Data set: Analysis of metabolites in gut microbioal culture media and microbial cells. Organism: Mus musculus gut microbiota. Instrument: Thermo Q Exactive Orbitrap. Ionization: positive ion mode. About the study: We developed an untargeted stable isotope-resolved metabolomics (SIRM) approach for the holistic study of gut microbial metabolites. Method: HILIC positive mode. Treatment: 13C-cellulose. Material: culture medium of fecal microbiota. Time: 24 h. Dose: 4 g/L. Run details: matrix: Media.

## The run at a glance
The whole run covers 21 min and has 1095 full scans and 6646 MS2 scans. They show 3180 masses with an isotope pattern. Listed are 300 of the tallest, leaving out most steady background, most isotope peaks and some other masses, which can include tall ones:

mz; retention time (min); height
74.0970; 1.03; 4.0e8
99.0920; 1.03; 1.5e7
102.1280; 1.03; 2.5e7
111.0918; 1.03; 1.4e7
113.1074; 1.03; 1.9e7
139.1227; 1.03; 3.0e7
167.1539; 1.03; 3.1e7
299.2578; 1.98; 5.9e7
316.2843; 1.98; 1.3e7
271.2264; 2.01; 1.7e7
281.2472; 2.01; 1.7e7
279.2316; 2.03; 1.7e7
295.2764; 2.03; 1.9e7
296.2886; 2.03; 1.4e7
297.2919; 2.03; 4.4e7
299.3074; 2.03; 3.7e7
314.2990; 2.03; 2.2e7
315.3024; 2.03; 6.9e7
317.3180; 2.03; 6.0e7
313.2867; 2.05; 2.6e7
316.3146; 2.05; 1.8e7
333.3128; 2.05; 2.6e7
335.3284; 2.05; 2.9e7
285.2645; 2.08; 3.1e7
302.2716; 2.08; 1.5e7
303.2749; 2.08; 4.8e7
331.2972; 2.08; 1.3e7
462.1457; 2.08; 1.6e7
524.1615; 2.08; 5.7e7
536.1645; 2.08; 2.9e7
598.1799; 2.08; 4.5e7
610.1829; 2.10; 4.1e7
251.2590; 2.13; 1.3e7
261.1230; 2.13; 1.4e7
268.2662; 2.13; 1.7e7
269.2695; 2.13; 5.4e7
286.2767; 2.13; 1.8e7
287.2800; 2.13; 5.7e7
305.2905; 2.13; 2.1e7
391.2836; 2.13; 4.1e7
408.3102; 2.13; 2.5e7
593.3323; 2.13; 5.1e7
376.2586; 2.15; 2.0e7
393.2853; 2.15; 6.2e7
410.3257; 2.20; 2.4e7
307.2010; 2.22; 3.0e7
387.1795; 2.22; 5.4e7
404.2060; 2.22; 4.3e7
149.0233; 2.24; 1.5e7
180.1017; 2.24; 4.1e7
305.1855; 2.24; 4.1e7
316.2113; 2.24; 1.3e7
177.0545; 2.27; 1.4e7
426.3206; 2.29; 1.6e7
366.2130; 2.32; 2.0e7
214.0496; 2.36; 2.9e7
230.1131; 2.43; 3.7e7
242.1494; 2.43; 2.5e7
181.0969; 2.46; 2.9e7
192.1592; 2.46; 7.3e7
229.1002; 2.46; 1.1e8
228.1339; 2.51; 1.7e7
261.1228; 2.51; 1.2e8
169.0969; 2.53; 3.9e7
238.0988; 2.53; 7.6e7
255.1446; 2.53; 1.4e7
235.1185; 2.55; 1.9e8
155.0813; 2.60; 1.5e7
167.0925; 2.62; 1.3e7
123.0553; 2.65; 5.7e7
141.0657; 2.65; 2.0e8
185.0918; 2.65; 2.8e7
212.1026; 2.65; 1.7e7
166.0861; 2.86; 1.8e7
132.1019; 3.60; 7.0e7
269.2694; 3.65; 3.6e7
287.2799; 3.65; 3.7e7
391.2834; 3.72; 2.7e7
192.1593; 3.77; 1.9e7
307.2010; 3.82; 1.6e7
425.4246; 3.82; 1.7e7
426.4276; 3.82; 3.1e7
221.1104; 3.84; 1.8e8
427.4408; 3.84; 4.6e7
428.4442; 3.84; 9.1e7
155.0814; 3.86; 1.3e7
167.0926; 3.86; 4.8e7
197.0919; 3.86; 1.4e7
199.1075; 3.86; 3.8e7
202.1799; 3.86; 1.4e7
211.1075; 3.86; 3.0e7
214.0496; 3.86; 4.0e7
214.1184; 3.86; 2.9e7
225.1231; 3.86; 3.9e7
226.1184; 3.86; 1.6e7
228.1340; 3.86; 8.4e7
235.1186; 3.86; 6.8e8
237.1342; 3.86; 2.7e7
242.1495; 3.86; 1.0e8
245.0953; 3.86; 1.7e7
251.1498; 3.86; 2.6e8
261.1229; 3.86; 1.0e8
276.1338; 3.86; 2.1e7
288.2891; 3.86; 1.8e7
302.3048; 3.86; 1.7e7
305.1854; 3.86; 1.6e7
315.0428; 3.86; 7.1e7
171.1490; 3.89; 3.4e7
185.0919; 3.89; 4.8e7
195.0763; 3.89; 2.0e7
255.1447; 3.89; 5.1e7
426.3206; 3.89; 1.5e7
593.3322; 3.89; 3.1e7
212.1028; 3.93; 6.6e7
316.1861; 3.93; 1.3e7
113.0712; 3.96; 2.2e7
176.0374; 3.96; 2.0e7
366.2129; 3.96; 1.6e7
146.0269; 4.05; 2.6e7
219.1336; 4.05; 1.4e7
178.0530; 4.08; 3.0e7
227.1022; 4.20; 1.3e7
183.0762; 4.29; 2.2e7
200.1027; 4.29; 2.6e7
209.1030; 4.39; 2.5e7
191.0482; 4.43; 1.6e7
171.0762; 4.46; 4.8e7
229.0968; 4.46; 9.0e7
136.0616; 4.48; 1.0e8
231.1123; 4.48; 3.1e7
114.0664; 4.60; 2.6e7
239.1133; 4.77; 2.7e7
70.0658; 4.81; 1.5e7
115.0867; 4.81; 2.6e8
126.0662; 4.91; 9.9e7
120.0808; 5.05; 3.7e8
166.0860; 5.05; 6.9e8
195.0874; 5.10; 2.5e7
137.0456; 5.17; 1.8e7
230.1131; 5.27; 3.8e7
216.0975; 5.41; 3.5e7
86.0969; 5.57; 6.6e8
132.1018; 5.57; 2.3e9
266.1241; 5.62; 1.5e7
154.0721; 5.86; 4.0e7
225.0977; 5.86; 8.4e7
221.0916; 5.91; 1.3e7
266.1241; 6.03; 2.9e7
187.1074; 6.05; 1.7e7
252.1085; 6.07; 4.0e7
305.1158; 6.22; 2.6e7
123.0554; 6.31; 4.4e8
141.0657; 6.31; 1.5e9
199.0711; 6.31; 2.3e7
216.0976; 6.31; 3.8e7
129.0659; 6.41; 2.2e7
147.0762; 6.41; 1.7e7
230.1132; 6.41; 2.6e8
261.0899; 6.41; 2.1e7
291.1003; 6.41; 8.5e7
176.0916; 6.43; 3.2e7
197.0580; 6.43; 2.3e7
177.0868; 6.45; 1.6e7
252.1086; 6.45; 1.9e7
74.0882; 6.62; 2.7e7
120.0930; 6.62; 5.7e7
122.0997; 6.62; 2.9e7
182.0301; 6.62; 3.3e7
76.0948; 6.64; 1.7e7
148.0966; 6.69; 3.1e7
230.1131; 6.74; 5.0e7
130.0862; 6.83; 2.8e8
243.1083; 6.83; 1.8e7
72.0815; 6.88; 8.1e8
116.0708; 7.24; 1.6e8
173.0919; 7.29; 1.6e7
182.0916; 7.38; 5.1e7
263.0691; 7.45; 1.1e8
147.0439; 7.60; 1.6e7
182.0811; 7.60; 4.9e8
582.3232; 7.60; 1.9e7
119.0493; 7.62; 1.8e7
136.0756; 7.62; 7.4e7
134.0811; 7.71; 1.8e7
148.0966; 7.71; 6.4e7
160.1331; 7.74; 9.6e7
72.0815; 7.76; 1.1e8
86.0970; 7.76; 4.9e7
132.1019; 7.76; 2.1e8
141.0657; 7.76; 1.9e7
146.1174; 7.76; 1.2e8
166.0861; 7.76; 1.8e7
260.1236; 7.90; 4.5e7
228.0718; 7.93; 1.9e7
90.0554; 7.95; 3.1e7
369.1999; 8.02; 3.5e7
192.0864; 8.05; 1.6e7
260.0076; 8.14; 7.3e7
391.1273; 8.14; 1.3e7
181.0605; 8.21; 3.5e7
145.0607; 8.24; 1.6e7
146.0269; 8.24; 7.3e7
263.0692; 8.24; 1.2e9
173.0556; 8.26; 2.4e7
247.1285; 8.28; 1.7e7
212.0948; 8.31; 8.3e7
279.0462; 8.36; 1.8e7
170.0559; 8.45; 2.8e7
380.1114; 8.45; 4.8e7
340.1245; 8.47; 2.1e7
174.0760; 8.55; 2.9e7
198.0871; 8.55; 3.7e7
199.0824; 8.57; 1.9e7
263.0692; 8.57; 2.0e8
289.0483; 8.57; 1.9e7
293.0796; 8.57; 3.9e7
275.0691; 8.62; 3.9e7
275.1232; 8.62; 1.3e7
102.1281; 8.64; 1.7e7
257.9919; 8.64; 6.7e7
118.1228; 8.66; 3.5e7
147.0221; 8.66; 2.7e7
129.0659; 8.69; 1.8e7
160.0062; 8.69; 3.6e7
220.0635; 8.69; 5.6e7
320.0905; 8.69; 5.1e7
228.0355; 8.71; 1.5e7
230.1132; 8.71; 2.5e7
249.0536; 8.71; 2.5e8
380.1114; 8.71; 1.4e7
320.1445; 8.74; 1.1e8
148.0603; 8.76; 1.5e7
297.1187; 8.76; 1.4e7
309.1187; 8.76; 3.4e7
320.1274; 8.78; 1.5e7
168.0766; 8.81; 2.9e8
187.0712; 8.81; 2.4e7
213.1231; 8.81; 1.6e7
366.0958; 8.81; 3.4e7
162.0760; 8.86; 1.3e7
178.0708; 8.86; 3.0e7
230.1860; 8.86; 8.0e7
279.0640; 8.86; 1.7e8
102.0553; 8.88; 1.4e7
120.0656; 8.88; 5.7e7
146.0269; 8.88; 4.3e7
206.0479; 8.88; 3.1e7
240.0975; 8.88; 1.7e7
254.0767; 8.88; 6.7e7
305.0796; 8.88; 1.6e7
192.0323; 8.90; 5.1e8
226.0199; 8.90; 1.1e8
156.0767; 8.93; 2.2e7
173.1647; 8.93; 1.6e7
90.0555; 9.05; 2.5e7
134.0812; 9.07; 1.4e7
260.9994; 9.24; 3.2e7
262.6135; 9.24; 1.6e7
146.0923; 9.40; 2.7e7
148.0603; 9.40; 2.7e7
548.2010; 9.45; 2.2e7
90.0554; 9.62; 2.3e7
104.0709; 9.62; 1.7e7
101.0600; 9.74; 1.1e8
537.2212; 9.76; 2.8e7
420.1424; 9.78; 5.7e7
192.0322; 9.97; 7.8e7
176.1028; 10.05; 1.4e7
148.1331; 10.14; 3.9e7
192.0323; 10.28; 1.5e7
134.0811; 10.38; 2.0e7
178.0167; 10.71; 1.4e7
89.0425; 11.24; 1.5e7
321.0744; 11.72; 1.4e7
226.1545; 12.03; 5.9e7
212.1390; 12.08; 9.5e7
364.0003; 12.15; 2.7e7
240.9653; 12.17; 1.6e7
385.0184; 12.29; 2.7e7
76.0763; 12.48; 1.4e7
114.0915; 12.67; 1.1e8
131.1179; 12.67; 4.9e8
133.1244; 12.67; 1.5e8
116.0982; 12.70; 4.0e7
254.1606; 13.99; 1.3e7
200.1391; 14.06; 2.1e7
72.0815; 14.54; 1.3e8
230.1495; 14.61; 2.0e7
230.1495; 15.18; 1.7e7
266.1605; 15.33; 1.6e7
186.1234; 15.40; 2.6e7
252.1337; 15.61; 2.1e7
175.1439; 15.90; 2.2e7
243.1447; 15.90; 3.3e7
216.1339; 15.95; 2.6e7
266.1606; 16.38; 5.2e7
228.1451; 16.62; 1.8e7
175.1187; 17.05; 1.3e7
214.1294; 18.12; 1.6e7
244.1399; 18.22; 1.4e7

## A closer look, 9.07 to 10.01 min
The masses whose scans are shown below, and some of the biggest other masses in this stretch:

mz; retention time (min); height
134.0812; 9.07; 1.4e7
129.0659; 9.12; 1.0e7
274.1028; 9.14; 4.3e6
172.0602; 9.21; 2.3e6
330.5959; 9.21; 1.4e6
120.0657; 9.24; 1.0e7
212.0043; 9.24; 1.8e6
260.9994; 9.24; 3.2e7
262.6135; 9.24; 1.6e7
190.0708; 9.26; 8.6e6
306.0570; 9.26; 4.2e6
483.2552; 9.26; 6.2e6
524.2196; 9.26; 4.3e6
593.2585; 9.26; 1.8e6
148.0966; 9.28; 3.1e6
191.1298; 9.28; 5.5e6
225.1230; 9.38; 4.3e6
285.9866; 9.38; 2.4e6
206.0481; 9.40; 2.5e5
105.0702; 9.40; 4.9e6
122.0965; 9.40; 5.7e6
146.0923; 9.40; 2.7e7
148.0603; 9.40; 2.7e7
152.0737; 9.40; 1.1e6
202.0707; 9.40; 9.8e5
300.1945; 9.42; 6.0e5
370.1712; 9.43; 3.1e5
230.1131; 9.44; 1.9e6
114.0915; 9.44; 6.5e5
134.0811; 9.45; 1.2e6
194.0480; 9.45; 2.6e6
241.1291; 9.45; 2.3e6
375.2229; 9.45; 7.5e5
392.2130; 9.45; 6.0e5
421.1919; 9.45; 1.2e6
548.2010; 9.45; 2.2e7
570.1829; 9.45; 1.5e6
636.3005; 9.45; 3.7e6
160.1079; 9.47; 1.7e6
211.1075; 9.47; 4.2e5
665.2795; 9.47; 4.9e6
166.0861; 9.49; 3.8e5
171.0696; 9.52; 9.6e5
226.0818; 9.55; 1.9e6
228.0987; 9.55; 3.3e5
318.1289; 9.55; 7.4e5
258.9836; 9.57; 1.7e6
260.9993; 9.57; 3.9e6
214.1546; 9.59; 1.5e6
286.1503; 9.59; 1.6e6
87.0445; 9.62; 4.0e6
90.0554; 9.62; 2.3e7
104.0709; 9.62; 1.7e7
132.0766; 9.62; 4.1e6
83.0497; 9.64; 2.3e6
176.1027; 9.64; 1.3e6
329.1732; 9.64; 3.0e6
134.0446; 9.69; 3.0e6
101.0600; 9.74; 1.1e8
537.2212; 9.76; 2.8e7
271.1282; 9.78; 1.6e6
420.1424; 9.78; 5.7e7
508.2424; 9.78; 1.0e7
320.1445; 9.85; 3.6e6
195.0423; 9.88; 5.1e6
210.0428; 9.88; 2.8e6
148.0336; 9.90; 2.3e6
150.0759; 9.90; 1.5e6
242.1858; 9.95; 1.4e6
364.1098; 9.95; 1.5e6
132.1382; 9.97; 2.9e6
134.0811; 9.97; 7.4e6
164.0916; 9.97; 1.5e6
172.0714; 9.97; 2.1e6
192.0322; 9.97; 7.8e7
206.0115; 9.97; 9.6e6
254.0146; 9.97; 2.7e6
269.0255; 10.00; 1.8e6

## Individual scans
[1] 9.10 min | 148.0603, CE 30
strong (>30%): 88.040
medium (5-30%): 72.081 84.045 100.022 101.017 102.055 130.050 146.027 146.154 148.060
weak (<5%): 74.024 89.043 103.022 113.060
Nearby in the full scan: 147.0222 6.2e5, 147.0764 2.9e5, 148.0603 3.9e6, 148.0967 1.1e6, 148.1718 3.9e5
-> Likely formula C5H9NO4 ([M+H]+, ion C5H10NO4+). Confidence 0.98.
Annotated peaks: m/z 148.060 precursor; m/z 130.050 C5H8NO3+; m/z 102.055 C4H8NO2+; m/z 88.040 C3H6NO2+; m/z 84.045 C4H6NO+; m/z 74.024 C2H4NO2+

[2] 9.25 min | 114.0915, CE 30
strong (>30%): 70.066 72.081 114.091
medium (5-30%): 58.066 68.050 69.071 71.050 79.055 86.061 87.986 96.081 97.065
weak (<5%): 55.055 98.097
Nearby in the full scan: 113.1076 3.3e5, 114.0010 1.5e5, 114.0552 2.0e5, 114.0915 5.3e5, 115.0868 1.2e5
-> Likely formula C6H11NO ([M+H]+, ion C6H12NO+). Confidence 0.74.
Annotated peaks: m/z 114.091 precursor; m/z 97.065 C6H9O+; m/z 96.081 C6H10N+; m/z 86.061 C4H8NO+; m/z 79.055 C6H7+; m/z 72.081 C4H10N+; m/z 71.050 C4H7O+; m/z 70.066 C4H8N+; m/z 69.071 C5H9+; m/z 68.050 C4H6N+; m/z 58.066 C3H8N+; m/z 55.055 C4H7+

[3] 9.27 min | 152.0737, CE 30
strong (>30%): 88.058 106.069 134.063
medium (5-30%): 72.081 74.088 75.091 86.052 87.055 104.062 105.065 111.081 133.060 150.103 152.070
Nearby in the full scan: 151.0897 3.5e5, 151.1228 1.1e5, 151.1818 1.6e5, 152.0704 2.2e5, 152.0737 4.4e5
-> Losses from the precursor: H2O to 134.063, CH2O2 to 106.069, CH2O2 + H2O to 88.058. Low-mass fragments fit 75.091 C3H11N2+, 72.081 C4H10N+.

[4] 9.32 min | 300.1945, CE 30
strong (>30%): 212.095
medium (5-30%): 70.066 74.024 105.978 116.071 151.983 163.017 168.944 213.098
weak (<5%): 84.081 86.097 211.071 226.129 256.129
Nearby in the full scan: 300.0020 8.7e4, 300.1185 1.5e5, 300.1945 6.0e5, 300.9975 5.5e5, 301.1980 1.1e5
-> Low-mass fragments fit 116.071 C5H10NO2+, 74.024 C2H4NO2+, 70.066 C4H8N+.

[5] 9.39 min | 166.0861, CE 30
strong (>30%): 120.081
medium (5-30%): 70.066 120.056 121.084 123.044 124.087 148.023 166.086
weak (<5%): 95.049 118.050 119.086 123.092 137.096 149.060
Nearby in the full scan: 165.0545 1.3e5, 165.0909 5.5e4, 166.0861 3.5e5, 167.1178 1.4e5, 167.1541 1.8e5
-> [M+H]+ of C9H11NO2, probably Phenylalanine, NC(Cc1ccccc1)C(=O)O. Confidence 0.87.
Chance of each structure for C9H11NO2 [M+H]+: Phenylalanine, NC(Cc1ccccc1)C(=O)O: 87%; none of these: 13%
Annotated peaks: m/z 166.086 precursor; m/z 149.060 C9H9O2+; m/z 123.044 C7H7O2+; m/z 120.081 C8H10N+ phenylalanine immonium; m/z 95.049 C6H7O+; m/z 70.066 C4H8N+

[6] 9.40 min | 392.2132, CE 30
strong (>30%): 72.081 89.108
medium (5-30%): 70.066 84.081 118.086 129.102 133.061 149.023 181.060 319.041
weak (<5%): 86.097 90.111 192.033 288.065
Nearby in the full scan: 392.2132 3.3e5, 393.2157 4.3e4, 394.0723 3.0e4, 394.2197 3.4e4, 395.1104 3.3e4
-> Low-mass fragments fit 118.086 C5H12NO2+, 89.108 C4H13N2+, 84.081 C5H10N+, 72.081 C4H10N+, 70.066 C4H8N+. Candidate ion formulas, none certain: C15H30N5O7+ 0.13.

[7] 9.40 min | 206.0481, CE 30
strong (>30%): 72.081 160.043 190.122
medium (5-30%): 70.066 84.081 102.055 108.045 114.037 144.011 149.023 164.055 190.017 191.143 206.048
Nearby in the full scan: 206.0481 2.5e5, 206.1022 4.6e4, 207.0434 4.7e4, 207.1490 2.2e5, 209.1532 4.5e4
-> Likely formula C7H11NO4S ([M+H]+, ion C7H12NO4S+). Confidence 0.78.
Annotated peaks: m/z 206.048 precursor; m/z 190.017 C6H8NO4S+; m/z 160.043 C6H10NO2S+; m/z 144.011 C5H6NO2S+; m/z 114.037 C5H8NS+; m/z 108.045 C6H6NO+; m/z 102.055 C4H8NO2+; m/z 84.081 C5H10N+; m/z 72.081 C4H10N+; m/z 70.066 C4H8N+

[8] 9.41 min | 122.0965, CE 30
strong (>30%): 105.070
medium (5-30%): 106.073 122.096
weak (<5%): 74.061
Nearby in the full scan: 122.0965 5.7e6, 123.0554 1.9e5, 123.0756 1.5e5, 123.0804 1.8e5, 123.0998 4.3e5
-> The ion is C8H12N+. Confidence 1.00. Likely class: Benzene and substituted derivatives.
Annotated peaks: m/z 122.096 precursor; m/z 105.070 C8H9+

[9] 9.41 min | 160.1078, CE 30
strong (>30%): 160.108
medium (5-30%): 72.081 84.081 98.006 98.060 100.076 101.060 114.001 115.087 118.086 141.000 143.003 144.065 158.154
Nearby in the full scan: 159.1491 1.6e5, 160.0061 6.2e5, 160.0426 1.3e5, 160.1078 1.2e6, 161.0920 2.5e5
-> Likely formula C6H13N3O2 ([M+H]+, ion C6H14N3O2+). Confidence 0.77.
Annotated peaks: m/z 160.108 precursor; m/z 118.086 C5H12NO2+; m/z 115.087 C5H11N2O+; m/z 101.060 C5H9O2+; m/z 100.076 C5H10NO+; m/z 98.060 C5H8NO+; m/z 84.081 C5H10N+; m/z 72.081 C4H10N+

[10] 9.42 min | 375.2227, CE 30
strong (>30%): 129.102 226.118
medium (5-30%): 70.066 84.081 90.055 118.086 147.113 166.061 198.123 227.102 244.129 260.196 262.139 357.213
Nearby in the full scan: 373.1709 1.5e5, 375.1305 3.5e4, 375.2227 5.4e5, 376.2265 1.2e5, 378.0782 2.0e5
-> Tentatively Asp-Lys-Leu, CC(C)CC(NC(=O)C(CCCCN)NC(=O)C(N)CC(=O)O)C(=O)O or a related isomer (C16H30N4O6, [M+H]+). Confidence 0.50.
Annotated peaks: m/z 357.213 C16H29N4O5+; m/z 262.139 C10H20N3O5+; m/z 260.196 C12H26N3O3+; m/z 244.129 C10H18N3O4+; m/z 227.102 C10H15N2O4+; m/z 226.118 C10H16N3O3+; m/z 198.123 C9H16N3O2+; m/z 166.061 C7H8N3O2+; m/z 147.113 C6H15N2O2+; m/z 129.102 C6H13N2O+; m/z 118.086 C5H12NO2+; m/z 90.055 C3H8NO2+; m/z 84.081 C5H10N+; m/z 70.066 C4H8N+

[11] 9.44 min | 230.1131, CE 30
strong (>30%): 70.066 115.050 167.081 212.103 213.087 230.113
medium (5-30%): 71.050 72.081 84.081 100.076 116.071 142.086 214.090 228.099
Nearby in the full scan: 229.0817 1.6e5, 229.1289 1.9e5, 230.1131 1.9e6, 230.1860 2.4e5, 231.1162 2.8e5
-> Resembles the [M+H]+ spectrum of N(delta)-(5-Methyl-4-oxo-2-imidazolin-2-yl)ornithine (CC1N=C(NCCCC(N)C(=O)O)NC1=O, m/z 229.1295); the precursor differs by +O -HN. 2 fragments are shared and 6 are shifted. That gives C9H15N3O4 ([M+H]+). Treat the relationship as a lead only.
Annotated peaks: m/z 230.113 precursor; m/z 213.087 C9H13N2O4+; m/z 212.103 C9H14N3O3+; m/z 167.081 C8H11N2O2+; m/z 116.071 C5H10NO2+; m/z 115.050 C4H7N2O2+; m/z 71.050 C4H7O+; m/z 70.066 C4H8N+

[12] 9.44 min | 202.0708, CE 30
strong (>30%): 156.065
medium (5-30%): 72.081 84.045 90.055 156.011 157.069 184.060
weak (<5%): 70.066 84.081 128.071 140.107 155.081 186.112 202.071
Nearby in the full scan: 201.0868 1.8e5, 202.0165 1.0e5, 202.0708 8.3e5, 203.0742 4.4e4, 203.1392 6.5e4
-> Likely formula C8H11NO5 ([M+H]+, ion C8H12NO5+). Confidence 0.87. Likely class: Carboxylic acids and derivatives.
Chance of each structure for C8H11NO5 [M+H]+: 1-(1-carboxyethyl)-5-oxopyrrolidine-2-carboxylic acid, CC(C(=O)O)N1C(=O)CCC1C(=O)O: 43%; 1-(2-carboxyethyl)-5-oxopyrrolidine-2-carboxylic acid, O=C(O)CCN1C(=O)CCC1C(=O)O: 5%; none of these: 52%
Annotated peaks: m/z 202.071 precursor; m/z 184.060 C8H10NO4+; m/z 156.065 C7H10NO3+; m/z 128.071 C6H10NO2+; m/z 90.055 C3H8NO2+; m/z 84.045 C4H6NO+; m/z 72.081 C4H10N+; m/z 70.066 C4H8N+

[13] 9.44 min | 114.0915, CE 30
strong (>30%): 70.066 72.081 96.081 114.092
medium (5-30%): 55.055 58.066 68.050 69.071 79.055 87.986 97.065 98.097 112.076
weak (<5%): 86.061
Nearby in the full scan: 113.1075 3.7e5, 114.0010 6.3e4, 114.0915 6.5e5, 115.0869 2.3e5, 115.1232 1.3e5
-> The ion is C6H12NO+. Confidence 1.00.
Annotated peaks: m/z 114.092 precursor; m/z 97.065 C6H9O+; m/z 96.081 C6H10N+; m/z 86.061 C4H8NO+; m/z 79.055 C6H7+; m/z 72.081 C4H10N+; m/z 70.066 C4H8N+; m/z 69.071 C5H9+; m/z 68.050 C4H6N+; m/z 58.066 C3H8N+; m/z 55.055 C4H7+

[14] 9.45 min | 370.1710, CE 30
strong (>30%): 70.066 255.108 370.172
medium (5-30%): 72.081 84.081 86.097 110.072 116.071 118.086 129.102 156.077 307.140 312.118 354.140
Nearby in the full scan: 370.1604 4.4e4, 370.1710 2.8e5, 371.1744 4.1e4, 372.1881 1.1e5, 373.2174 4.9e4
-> Low-mass fragments fit 156.077 C6H10N3O2+, 118.086 C5H12NO2+, 116.071 C5H10NO2+, 86.097 C5H12N+, 84.081 C5H10N+, 72.081 C4H10N+, 70.066 C4H8N+. Candidate ion formulas, none certain: C15H24N5O6+ 0.44.

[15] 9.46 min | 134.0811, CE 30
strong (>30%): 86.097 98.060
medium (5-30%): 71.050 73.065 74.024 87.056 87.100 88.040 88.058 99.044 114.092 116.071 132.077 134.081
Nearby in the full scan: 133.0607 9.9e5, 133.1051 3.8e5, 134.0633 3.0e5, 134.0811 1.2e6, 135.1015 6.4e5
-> Likely formula C5H11NO3 ([M+H]+, ion C5H12NO3+).

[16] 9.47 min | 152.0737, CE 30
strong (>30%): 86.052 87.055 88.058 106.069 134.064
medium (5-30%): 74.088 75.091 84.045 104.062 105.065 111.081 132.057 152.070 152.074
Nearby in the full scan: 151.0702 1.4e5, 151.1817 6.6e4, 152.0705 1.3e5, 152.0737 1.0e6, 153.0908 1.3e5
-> Losses from the precursor: H2O to 134.064, CH2O2 to 106.069, CH2O2 + H2O to 88.058. Low-mass fragments fit 75.091 C3H11N2+.

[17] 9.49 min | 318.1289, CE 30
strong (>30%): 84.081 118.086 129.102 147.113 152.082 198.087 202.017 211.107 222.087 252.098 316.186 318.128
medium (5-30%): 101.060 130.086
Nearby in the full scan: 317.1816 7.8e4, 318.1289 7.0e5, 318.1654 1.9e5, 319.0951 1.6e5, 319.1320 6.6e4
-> Best ion formula, uncertain: C12H20N3O7+. Confidence 0.61.
Annotated peaks: m/z 318.128 precursor; m/z 252.098 C11H14N3O4+; m/z 222.087 C10H12N3O3+; m/z 211.107 C10H15N2O3+; m/z 198.087 C8H12N3O3+; m/z 152.082 C7H10N3O+; m/z 147.113 C6H15N2O2+; m/z 130.086 C6H12NO2+; m/z 129.102 C6H13N2O+; m/z 118.086 C5H12NO2+; m/z 101.060 C5H9O2+; m/z 84.081 C5H10N+

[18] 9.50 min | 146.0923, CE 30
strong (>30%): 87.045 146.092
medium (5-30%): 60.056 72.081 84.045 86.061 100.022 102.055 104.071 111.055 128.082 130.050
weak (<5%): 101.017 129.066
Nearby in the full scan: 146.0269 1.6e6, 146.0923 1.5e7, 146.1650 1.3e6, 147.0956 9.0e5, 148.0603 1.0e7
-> Likely formula C5H11N3O2 ([M+H]+, ion C5H12N3O2+). Confidence 0.97.
Annotated peaks: m/z 146.092 precursor; m/z 129.066 C5H9N2O2+; m/z 128.082 C5H10N3O+; m/z 111.055 C5H7N2O+; m/z 104.071 C4H10NO2+; m/z 102.055 C4H8NO2+; m/z 87.045 C4H7O2+; m/z 86.061 C4H8NO+; m/z 84.045 C4H6NO+; m/z 72.081 C4H10N+

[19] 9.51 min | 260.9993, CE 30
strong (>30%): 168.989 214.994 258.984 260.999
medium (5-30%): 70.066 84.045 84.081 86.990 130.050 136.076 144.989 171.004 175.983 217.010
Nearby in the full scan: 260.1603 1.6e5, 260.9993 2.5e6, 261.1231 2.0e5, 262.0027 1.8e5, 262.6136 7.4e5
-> Losses from the precursor: CO2 to 217.010, CH2O2 to 214.994. Candidate ion formulas, none certain: C8H9N2O4S2+ 0.76. Top candidate: [M+H]+ of C8H8N2O4S2. If C8H9N2O4S2+: peaks explained: 217.010 C7H9N2O2S2+, 214.994 C7H7N2O2S2+, 175.983 C5H6NO2S2+, 171.004 C6H7N2S2+, 168.989 C6H5N2S2+, 144.989 C4H5N2S2+, 130.050 C5H8NO3+, 86.990 C3H3OS+, 84.045 C4H6NO+.

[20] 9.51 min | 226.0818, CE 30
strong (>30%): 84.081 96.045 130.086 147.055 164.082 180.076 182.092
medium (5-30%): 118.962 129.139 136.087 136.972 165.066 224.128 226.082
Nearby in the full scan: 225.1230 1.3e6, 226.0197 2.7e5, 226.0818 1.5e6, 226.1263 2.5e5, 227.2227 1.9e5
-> Best ion formula, uncertain: C9H12N3O4+. Confidence 0.77.
Annotated peaks: m/z 226.082 precursor; m/z 182.092 C8H12N3O2+; m/z 180.076 C8H10N3O2+; m/z 165.066 C8H9N2O2+; m/z 164.082 C8H10N3O+; m/z 147.055 C8H7N2O+; m/z 136.087 C7H10N3+; m/z 130.086 C6H12NO2+; m/z 96.045 C5H6NO+; m/z 84.081 C5H10N+

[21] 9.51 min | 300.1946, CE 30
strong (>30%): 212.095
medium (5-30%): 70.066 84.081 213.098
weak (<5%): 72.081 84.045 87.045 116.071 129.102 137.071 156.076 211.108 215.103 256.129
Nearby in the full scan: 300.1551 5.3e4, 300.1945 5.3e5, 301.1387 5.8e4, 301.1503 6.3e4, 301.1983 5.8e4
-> Low-mass fragments fit 84.081 C5H10N+, 70.066 C4H8N+.

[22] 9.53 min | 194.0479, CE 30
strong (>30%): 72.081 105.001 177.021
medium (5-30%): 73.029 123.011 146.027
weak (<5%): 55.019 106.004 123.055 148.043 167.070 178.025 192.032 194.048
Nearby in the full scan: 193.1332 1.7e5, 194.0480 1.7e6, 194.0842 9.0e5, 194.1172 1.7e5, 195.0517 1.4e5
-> [M+H]+ of C6H11NO4S; best candidate, uncertain: S-(2-Carboxyethyl)-L-cysteine, NC(CSCCC(=O)O)C(=O)O. Confidence 0.59.
Chance of each structure for C6H11NO4S [M+H]+: S-(2-Carboxyethyl)-L-cysteine, NC(CSCCC(=O)O)C(=O)O: 59%; none of these: 41%
Annotated peaks: m/z 194.048 precursor; m/z 177.021 C6H9O4S+; m/z 146.027 C5H8NO2S+; m/z 123.011 C3H7O3S+; m/z 105.001 C3H5O2S+; m/z 73.029 C3H5O2+; m/z 72.081 C4H10N+

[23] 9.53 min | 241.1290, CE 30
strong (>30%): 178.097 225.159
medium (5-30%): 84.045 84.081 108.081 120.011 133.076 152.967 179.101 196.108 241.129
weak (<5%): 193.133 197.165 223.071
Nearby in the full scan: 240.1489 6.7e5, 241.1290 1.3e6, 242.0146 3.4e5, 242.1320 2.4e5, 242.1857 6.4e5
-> Tentatively 2-amino-6-[(6-oxo-1H-pyrimidin-2-yl)amino]hexanoic acid, NC(CCCCNc1nccc(=O)[nH]1)C(=O)O or a related isomer (C10H16N4O3, [M+H]+). Confidence 0.50.
Chance of each structure for C10H16N4O3 [M+H]+: 2-amino-6-[(6-oxo-1H-pyrimidin-2-yl)amino]hexanoic acid, NC(CCCCNc1nccc(=O)[nH]1)C(=O)O: 31%; none of these: 69%
Annotated peaks: m/z 241.129 precursor; m/z 196.108 C9H14N3O2+; m/z 178.097 C9H12N3O+; m/z 133.076 C8H9N2+; m/z 108.081 C7H10N+; m/z 84.081 C5H10N+; m/z 84.045 C4H6NO+

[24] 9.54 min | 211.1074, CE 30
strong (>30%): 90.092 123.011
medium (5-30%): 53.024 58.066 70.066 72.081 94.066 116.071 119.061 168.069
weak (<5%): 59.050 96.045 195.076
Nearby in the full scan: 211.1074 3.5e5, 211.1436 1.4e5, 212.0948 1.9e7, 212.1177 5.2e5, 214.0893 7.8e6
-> Best ion formula, uncertain: C10H15N2O3+. This spectrum alone may not be enough to confirm it. Confidence 0.84.
Annotated peaks: m/z 119.061 C7H7N2+; m/z 116.071 C5H10NO2+; m/z 94.066 C6H8N+; m/z 90.092 C4H12NO+; m/z 72.081 C4H10N+; m/z 70.066 C4H8N+; m/z 59.050 C3H7O+; m/z 58.066 C3H8N+

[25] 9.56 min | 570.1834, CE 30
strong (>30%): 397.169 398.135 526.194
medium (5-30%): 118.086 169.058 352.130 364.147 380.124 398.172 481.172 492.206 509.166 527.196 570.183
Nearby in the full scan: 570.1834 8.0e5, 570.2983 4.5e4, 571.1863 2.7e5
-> Likely formula C21H33N5O10S ([M+Na]+, ion C21H33N5NaO10S+). Another ion of the same compound would help confirm this. Confidence 0.72.
Annotated peaks: m/z 570.183 precursor; m/z 526.194 C20H33N5NaO8S+; m/z 509.166 C20H30N4NaO8S+; m/z 492.206 C20H31N5NaO8+; m/z 481.172 C19H30N4NaO7S+; m/z 169.058 C5H10N2NaO3+; m/z 118.086 C5H12NO2+

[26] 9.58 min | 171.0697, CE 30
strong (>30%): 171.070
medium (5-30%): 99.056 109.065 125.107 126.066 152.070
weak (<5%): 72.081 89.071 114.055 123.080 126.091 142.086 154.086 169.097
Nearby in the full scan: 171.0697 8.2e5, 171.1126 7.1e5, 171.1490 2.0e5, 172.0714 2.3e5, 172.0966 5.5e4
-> No confident match or formula. The spectrum may be mixed.

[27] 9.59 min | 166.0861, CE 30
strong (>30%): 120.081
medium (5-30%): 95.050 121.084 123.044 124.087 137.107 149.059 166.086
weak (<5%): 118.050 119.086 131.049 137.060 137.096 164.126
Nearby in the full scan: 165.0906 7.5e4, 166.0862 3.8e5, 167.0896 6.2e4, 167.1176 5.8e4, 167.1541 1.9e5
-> [M+H]+ of C9H11NO2, probably Phenylalanine, NC(Cc1ccccc1)C(=O)O. Confidence 0.87.
Chance of each structure for C9H11NO2 [M+H]+: Phenylalanine, NC(Cc1ccccc1)C(=O)O: 87%; none of these: 13%
Annotated peaks: m/z 166.086 precursor; m/z 149.059 C9H9O2+; m/z 137.060 C8H9O2+; m/z 131.049 C9H7O+; m/z 123.044 C7H7O2+; m/z 120.081 C8H10N+ phenylalanine immonium; m/z 95.050 C6H7O+

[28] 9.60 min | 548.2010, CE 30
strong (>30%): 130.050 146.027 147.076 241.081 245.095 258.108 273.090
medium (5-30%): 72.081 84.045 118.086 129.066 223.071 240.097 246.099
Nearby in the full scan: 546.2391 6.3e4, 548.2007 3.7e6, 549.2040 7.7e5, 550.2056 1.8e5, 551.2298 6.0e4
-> Appears at about the same time as scan 25, and together they fit one molecule, C21H33N5O10S, as [M+Na]+ there and [M+H]+ here. That would make the ion C21H34N5O10S+.
Annotated peaks: m/z 273.090 C11H17N2O4S+; m/z 245.095 C10H17N2O3S+; m/z 241.081 C10H13N2O5+; m/z 240.097 C10H14N3O4+; m/z 223.071 C10H11N2O4+; m/z 147.076 C5H11N2O3+; m/z 146.027 C5H8NO2S+; m/z 130.050 C5H8NO3+; m/z 129.066 C5H9N2O2+; m/z 118.086 C5H12NO2+; m/z 84.045 C4H6NO+; m/z 72.081 C4H10N+

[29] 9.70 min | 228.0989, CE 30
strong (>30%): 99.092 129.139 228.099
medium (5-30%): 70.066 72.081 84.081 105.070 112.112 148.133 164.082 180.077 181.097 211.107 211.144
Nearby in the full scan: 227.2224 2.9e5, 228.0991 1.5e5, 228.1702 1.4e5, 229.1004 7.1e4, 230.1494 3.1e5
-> Losses from the precursor: HPO3 to 148.133. Low-mass fragments fit 148.133 C7H18NO2+, 105.070 C8H9+, 99.092 C5H11N2+, 84.081 C5H10N+, 72.081 C4H10N+, 70.066 C4H8N+.

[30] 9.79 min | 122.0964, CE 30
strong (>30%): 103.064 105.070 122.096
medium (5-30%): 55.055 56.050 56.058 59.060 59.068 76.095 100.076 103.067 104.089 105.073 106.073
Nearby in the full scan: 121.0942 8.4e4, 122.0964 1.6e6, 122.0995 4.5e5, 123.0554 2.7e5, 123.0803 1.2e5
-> Likely formula C8H11N ([M+H]+, ion C8H12N+). Confidence 0.94.
Chance of each structure for C8H11N [M+H]+: Phenethylamine, NCCc1ccccc1: 17%; none of these: 83%
Annotated peaks: m/z 122.096 precursor; m/z 105.070 C8H9+; m/z 56.050 C3H6N+; m/z 55.055 C4H7+

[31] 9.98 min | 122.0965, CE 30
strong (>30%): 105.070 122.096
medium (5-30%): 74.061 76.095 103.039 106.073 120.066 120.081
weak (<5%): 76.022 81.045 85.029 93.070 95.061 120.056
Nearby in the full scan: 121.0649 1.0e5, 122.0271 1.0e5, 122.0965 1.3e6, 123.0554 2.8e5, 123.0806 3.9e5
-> The ion is C8H12N+. Confidence 0.99.
Annotated peaks: m/z 122.096 precursor; m/z 105.070 C8H9+; m/z 93.070 C7H9+

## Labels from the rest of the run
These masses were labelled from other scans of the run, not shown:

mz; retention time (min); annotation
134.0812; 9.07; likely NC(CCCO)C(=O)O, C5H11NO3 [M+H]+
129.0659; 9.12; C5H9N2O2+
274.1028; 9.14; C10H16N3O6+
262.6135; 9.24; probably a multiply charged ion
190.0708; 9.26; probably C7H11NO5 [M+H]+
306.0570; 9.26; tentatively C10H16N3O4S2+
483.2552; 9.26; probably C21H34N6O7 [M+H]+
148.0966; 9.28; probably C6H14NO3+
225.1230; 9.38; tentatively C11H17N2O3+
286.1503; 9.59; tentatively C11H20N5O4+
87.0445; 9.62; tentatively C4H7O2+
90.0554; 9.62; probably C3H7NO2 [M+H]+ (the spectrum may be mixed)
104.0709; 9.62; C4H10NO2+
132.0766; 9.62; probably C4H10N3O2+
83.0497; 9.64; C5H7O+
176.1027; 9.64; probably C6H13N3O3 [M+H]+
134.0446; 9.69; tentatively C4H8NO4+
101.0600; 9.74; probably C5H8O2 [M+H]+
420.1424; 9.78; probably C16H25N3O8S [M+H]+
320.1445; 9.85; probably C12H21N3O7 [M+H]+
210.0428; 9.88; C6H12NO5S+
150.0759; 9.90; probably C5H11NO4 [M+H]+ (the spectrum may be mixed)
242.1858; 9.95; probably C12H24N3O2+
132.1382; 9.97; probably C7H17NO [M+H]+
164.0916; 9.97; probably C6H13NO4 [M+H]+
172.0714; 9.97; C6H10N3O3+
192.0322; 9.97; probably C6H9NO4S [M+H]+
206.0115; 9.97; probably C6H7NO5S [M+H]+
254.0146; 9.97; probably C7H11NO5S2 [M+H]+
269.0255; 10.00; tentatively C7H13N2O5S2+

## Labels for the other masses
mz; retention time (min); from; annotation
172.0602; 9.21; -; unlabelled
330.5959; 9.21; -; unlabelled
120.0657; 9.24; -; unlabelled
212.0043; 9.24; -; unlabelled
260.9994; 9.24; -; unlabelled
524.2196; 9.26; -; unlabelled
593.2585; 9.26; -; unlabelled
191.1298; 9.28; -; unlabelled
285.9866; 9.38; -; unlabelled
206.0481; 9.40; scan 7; probably C7H11NO4S [M+H]+
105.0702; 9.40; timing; probably [M+H-NH3]+ of the molecule that gives 122.0965 (C8H11N)
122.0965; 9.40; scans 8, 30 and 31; probably C8H11N [M+H]+
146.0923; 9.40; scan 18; probably C5H11N3O2 [M+H]+
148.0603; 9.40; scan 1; probably C5H9NO4 [M+H]+
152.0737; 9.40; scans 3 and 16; unlabelled
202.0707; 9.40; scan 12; probably C8H11NO5 [M+H]+
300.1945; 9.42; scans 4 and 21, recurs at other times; unlabelled (perhaps background, or a peak's tail)
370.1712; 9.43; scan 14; unlabelled
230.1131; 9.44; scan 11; probably C9H15N3O4 [M+H]+
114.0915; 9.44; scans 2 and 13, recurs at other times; probably C6H11NO [M+H]+ (perhaps background, or a peak's tail)
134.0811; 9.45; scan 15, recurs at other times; probably C5H11NO3 [M+H]+ (perhaps background, or a peak's tail)
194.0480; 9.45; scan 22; tentatively S-(2-Carboxyethyl)-L-cysteine, C6H11NO4S [M+H]+
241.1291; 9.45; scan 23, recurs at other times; tentatively 2-amino-6-[(6-oxo-1H-pyrimidin-2-yl)amino]hexanoic acid or an isomer, C10H16N4O3 [M+H]+ (perhaps background, or a peak's tail)
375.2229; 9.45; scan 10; tentatively Asp-Lys-Leu or an isomer, C16H30N4O6 [M+H]+
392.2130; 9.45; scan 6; unlabelled
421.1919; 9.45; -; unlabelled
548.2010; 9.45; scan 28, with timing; probably [M+H]+ of the molecule that gives 570.1829 (C21H33N5O10S)
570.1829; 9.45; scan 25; probably C21H33N5O10S [M+Na]+
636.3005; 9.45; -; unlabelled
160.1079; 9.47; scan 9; probably C6H13N3O2 [M+H]+
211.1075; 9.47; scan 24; tentatively C10H15N2O3+
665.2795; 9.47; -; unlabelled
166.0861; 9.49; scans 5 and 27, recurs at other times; likely Phenylalanine, C9H11NO2 [M+H]+ (perhaps background, or a peak's tail)
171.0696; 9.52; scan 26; unlabelled
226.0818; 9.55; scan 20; tentatively C9H12N3O4+
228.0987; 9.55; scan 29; unlabelled
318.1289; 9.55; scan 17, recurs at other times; tentatively C12H20N3O7+ (perhaps background, or a peak's tail)
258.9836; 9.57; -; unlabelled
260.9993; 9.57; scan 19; unlabelled
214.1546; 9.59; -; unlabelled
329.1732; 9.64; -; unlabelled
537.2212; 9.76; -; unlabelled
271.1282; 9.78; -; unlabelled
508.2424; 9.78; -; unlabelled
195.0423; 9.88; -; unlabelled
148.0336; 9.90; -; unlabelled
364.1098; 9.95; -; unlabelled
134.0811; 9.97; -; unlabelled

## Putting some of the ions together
- At 9.40 min, 2 masses probably come from one molecule, C8H11N: 122.0965 [M+H]+ and 105.0702 [M+H-NH3]+.
- At 9.45 min, 2 masses probably come from one molecule, C21H33N5O10S: 570.1829 [M+Na]+ and 548.2010 [M+H]+.